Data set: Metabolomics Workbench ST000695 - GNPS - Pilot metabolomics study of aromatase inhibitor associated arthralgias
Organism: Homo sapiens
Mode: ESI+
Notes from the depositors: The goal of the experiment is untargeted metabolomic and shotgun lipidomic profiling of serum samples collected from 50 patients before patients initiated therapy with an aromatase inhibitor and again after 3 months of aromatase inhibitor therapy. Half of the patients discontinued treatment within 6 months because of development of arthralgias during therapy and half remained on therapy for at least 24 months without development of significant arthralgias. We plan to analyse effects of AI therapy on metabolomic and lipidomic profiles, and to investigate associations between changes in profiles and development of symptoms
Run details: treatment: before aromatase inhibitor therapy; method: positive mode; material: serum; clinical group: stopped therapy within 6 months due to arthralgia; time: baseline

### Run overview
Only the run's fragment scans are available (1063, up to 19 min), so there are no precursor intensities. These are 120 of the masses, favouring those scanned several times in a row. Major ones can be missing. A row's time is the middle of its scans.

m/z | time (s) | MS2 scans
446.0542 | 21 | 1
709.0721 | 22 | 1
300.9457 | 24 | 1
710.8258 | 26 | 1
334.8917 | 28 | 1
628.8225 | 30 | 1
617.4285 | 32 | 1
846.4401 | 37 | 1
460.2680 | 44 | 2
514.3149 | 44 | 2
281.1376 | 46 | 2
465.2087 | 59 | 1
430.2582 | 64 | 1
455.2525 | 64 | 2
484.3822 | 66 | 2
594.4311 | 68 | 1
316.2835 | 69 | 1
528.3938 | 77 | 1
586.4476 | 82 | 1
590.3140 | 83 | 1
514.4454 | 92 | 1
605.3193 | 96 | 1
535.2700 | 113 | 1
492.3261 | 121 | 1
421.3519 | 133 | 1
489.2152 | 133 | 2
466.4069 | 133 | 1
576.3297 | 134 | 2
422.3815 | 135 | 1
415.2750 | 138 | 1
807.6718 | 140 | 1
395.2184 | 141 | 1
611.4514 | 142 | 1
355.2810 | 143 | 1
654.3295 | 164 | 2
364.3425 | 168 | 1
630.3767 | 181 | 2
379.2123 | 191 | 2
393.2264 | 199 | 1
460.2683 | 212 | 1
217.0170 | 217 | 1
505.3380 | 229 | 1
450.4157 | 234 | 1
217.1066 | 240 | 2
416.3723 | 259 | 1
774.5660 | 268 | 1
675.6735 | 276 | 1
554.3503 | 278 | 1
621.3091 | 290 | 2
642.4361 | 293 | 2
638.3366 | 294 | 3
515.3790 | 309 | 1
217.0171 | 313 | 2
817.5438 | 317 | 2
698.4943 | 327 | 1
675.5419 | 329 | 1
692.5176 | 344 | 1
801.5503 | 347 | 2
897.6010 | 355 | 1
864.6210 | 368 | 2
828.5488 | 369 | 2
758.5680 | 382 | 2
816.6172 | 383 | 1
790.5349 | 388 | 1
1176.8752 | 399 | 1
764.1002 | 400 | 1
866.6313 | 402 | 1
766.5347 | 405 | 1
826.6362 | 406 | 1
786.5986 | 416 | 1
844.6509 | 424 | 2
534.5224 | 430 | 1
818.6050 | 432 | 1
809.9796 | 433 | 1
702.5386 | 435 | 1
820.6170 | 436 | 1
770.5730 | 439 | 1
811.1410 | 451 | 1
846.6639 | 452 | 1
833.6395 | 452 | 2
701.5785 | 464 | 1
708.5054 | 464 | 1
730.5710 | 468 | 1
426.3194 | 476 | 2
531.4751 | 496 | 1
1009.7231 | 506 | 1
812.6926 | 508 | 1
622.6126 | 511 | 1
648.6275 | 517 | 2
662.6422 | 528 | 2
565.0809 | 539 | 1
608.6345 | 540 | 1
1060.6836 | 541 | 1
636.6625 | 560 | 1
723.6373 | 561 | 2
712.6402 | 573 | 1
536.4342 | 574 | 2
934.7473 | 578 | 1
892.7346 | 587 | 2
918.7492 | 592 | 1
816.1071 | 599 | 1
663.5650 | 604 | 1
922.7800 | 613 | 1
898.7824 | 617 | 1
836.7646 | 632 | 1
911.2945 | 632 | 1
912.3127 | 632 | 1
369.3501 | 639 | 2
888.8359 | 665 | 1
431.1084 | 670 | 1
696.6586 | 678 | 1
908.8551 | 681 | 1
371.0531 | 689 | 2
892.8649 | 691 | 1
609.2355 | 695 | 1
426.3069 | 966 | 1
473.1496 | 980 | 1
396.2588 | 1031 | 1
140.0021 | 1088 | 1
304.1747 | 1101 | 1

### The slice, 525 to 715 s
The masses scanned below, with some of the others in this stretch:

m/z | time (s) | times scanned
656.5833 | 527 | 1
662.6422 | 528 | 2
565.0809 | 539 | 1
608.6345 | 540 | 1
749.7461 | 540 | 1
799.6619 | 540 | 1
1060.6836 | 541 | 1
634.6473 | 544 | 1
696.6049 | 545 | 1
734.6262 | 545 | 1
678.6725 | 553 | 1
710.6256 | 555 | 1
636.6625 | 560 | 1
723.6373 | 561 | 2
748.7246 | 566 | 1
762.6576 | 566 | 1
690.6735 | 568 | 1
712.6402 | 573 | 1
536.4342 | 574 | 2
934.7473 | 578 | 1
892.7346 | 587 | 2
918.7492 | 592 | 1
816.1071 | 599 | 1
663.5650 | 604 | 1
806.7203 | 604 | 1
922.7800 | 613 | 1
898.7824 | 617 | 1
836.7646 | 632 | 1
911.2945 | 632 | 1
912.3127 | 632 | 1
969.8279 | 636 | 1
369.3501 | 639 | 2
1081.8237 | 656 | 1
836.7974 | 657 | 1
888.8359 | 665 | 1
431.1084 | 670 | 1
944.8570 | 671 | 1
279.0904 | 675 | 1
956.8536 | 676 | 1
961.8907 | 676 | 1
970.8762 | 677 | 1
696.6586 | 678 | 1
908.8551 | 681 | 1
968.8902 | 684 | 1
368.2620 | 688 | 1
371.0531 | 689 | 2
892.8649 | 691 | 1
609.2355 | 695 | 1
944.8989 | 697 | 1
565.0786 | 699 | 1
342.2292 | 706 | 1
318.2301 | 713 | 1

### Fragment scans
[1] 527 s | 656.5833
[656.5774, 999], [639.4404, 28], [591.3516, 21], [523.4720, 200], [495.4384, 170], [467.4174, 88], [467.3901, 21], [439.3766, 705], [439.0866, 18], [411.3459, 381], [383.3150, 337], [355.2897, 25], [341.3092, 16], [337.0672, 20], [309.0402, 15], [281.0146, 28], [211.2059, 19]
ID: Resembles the [M+NH4]+ spectrum of TG 40:0 (m/z 712.6450); the precursor differs by -C4H8. (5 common, 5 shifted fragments) So [M+NH4]+ of C39H74O6. The scaffold is a hypothesis.
Peak formulas, by exact mass: 656.5774: precursor; 523.4720: C33H63O4+; 495.4384: C31H59O4+; 439.3766: C27H51O4+; 411.3459: C25H47O4+; 383.3150: C23H43O4+; 211.2059: C14H27O+

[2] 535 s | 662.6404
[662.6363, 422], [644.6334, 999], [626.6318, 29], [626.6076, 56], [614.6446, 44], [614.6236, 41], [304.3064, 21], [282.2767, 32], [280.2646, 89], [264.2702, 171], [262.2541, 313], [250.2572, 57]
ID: C43H84NO3+; most likely C43H83NO3 as [M+H]+. No structure assigned. Estimated probability 0.97.
Peak formulas, by exact mass: 644.6334: C43H82NO2+; 614.6236: C42H80NO+; 280.2646: C18H34NO+; 264.2702: C18H34N+; 262.2541: C18H32N+

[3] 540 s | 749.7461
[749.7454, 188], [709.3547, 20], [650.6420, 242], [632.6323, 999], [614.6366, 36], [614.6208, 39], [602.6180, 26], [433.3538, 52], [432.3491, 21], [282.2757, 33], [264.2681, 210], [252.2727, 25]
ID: [M+NH4]+ of Cer 48:2;O2, C48H93NO3. Estimated probability 0.91.
Peak formulas, by exact mass: 749.7454: precursor; 650.6420: C42H84NO3+; 632.6323: C42H82NO2+; 264.2681: C18H34N+

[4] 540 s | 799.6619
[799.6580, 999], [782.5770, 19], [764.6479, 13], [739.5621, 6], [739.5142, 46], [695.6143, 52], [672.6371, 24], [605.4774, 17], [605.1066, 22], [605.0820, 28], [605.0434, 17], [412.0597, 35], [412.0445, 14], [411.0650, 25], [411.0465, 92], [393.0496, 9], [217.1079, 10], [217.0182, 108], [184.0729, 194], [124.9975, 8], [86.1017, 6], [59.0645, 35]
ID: Level 3: SM 41:2;O2 | C46H91N2O6P | [M+H]+. Only the total of carbons and double bonds is known.
Peak formulas, by exact mass: 184.0729: C5H15NO4P+

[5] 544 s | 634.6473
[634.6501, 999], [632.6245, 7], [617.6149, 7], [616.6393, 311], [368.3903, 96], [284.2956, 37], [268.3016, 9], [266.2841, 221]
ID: Composition C42H84NO2+; not identified further. Estimated probability 1.00.
Peak formulas, by exact mass: 634.6501: precursor; 616.6393: C42H82NO+; 368.3903: C24H50NO+; 284.2956: C18H38NO+; 266.2841: C18H36N+

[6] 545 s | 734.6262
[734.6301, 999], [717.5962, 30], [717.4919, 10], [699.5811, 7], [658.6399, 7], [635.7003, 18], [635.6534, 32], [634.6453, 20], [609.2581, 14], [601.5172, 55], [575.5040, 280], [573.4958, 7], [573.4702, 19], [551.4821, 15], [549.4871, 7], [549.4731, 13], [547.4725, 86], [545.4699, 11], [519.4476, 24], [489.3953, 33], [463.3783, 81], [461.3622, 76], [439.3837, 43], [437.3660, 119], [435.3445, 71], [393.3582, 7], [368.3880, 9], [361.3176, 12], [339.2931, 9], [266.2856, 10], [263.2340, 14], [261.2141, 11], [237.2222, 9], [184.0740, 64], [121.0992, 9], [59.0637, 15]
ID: Lipid: TG 42:3 (C45H80O6, [M+NH4]+).
Peak formulas, by exact mass: 734.6301: precursor; 601.5172: C39H69O4+; 575.5040: C37H67O4+; 547.4725: C35H63O4+; 489.3953: C31H53O4+; 463.3783: C29H51O4+; 461.3622: C29H49O4+; 437.3660: C27H49O4+

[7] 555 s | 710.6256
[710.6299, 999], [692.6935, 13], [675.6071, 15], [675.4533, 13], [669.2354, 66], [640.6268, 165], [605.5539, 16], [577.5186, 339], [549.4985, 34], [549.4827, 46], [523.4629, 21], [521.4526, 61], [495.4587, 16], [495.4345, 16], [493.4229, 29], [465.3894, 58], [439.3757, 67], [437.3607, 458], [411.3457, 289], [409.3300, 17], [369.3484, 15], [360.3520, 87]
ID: Composition C43H84NO6+; not identified further. Estimated probability 1.00. Likely class: Glycerolipids.
Peak formulas, by exact mass: 710.6299: precursor; 640.6268: C40H82NO4+; 577.5186: C37H69O4+; 493.4229: C31H57O4+; 437.3607: C27H49O4+; 411.3457: C25H47O4+

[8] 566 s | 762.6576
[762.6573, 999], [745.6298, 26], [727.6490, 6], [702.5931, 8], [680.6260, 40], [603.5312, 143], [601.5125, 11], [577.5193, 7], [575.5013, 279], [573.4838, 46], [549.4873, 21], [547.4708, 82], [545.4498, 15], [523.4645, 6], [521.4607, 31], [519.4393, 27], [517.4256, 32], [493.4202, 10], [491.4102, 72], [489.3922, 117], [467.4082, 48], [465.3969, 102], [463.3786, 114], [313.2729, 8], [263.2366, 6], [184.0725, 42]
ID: Lipid: TG 44:3 (C47H84O6, [M+NH4]+). Only the total of carbons and double bonds is known.
Peak formulas, by exact mass: 762.6573: precursor; 575.5013: C37H67O4+; 549.4873: C35H65O4+; 547.4708: C35H63O4+; 521.4607: C33H61O4+; 519.4393: C33H59O4+; 517.4256: C33H57O4+; 491.4102: C31H55O4+; 489.3922: C31H53O4+; 467.4082: C29H55O4+; 465.3969: C29H53O4+; 463.3786: C29H51O4+

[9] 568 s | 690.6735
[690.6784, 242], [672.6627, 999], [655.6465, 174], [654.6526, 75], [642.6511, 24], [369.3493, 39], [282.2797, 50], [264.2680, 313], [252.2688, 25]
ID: Fragments are those of a ceramide. Mass fits Cer 18:1;O2/27:1, C45H87NO3, as [M+H]+.
Peak formulas, by exact mass: 690.6784: precursor; 672.6627: C45H86NO2+; 654.6526: C45H84NO+; 282.2797: C18H36NO+; 264.2680: C18H34N+

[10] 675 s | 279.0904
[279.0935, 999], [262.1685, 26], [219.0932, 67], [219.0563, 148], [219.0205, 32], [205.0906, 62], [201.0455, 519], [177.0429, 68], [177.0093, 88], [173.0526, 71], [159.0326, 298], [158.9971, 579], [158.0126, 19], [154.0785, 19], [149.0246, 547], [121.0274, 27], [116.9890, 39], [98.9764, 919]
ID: Likely metal adduct ion. Estimated probability 0.56.

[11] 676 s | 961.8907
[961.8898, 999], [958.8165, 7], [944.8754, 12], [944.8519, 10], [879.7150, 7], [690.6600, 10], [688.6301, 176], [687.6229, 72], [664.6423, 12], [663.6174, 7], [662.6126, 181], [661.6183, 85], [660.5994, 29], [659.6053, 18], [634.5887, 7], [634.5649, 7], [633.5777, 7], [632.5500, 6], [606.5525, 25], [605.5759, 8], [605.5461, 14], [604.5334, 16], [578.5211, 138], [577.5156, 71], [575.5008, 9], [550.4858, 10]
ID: Ion formula probably C61H118NO6+. Estimated probability 0.87. Likely class: Glycerolipids. The selected precursor is its M+1 isotope peak.

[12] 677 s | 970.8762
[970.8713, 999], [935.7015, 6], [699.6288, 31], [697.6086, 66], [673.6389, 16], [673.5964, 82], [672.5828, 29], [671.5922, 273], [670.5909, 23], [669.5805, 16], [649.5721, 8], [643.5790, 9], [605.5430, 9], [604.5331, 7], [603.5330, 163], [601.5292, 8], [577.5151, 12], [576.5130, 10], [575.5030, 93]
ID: [M+NH4]+ of TG 59:4, C62H112O6 (rule-based lipid annotation).
Peak formulas, by exact mass: 970.8713: precursor; 699.6288: C46H83O4+; 669.5805: C44H77O4+; 603.5330: C39H71O4+; 575.5030: C37H67O4+

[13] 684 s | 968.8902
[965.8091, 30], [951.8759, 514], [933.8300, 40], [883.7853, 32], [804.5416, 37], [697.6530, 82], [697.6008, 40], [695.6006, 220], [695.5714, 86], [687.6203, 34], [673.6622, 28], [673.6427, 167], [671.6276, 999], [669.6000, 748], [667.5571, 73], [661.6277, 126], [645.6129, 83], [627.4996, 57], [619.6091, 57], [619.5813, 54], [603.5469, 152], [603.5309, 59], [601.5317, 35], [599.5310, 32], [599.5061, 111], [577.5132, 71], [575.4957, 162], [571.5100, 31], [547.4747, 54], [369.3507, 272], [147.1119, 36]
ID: Ion formula probably C63H118NO5+. Another ion of the same compound would help confirm this.

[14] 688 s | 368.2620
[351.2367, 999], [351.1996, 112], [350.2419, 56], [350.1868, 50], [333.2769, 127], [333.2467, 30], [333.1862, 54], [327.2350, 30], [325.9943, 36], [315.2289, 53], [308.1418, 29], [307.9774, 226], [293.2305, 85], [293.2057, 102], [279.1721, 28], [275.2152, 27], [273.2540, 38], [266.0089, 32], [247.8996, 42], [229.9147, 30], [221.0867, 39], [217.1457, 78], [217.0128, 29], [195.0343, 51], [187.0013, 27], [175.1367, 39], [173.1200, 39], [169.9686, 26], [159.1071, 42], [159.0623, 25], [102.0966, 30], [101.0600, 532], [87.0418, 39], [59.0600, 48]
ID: Losses from the precursor: NH3 to 351.2367. Ranked ion formulas (unconfirmed): C17H38NO7+ 0.34. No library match.

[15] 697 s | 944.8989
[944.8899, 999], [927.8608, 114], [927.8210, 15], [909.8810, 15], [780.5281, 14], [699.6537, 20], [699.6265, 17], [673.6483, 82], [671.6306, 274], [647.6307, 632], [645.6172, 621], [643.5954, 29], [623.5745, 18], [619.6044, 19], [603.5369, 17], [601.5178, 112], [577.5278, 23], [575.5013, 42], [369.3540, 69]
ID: Formula: undetermined. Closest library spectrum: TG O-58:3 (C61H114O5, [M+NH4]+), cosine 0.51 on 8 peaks; too weak to name it. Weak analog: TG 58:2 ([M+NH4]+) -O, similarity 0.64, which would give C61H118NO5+.

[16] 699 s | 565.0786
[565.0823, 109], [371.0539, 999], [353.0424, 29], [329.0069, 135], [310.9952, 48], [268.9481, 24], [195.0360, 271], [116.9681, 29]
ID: Ranked ion formulas (unconfirmed): C27H22N2O8PS+ 0.09. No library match.

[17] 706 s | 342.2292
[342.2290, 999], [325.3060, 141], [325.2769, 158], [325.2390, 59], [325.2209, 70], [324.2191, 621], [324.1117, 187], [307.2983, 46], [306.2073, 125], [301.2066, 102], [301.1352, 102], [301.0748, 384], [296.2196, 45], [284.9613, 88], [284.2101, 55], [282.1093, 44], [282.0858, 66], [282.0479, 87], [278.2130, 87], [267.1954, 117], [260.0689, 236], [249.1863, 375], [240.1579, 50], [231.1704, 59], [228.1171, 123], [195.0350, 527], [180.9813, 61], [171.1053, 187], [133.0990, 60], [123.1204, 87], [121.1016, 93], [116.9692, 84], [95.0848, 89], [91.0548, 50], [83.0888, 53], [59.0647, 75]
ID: Low-mass fragments fit 121.1016 C9H13+, 91.0548 C7H7+. Formula: undetermined. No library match.

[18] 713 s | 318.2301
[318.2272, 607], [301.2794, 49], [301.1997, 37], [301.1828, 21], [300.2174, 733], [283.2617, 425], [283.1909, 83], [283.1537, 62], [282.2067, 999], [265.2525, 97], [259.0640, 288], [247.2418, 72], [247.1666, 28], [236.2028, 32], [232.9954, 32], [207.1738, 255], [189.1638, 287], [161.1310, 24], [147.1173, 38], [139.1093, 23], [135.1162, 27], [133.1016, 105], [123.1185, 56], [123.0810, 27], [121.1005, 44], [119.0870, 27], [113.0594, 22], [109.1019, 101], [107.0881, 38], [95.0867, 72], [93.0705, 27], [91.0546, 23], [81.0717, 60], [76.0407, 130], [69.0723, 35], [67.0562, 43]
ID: Low-mass fragments fit 109.1019 C8H13+, 95.0867 C7H11+. Formula: undetermined. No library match.

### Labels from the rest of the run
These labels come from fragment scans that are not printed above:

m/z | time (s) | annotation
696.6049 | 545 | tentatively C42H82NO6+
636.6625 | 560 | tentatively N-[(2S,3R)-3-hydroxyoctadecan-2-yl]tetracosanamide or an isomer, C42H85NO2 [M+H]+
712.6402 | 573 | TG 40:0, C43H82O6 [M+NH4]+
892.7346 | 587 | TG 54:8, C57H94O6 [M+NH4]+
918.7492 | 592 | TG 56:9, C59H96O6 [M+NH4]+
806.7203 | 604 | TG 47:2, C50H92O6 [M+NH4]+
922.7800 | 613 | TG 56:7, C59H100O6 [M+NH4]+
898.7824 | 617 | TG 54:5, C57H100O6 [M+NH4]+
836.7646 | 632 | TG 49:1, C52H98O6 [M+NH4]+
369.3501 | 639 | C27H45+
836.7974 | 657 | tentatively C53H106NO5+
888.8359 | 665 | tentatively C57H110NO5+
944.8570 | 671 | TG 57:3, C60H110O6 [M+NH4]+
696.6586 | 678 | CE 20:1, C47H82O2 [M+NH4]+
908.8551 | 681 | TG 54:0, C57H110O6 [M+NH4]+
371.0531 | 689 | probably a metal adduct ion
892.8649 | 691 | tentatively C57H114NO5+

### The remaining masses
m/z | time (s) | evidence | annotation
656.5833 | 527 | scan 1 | probably C39H74O6 [M+NH4]+
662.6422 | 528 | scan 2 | probably C43H83NO3 [M+H]+
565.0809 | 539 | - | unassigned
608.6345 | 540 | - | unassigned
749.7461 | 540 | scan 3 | Cer 48:2;O2, C48H93NO3 [M+NH4]+
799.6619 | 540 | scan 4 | SM 41:2;O2, C46H91N2O6P [M+H]+
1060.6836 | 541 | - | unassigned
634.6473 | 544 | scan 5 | C42H84NO2+
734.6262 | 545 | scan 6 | TG 42:3, C45H80O6 [M+NH4]+
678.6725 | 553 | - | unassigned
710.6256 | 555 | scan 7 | C43H84NO6+
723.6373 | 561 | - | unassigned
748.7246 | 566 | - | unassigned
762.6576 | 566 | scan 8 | TG 44:3, C47H84O6 [M+NH4]+
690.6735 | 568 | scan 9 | Cer 18:1;O2/27:1, C45H87NO3 [M+H]+
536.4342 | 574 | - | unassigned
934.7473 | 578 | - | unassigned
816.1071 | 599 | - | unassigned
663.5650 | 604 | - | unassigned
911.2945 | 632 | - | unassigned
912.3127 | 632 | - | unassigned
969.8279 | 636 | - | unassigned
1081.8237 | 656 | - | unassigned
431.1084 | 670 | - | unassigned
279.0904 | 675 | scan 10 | probably a metal adduct ion
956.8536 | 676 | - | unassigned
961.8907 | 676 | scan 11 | perhaps an isotope peak of C61H118NO6+
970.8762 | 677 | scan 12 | TG 59:4, C62H112O6 [M+NH4]+
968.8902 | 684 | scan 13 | tentatively C63H118NO5+
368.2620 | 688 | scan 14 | unassigned
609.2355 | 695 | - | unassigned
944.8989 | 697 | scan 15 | unassigned
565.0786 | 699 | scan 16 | unassigned
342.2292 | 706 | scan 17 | unassigned
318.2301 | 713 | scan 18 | unassigned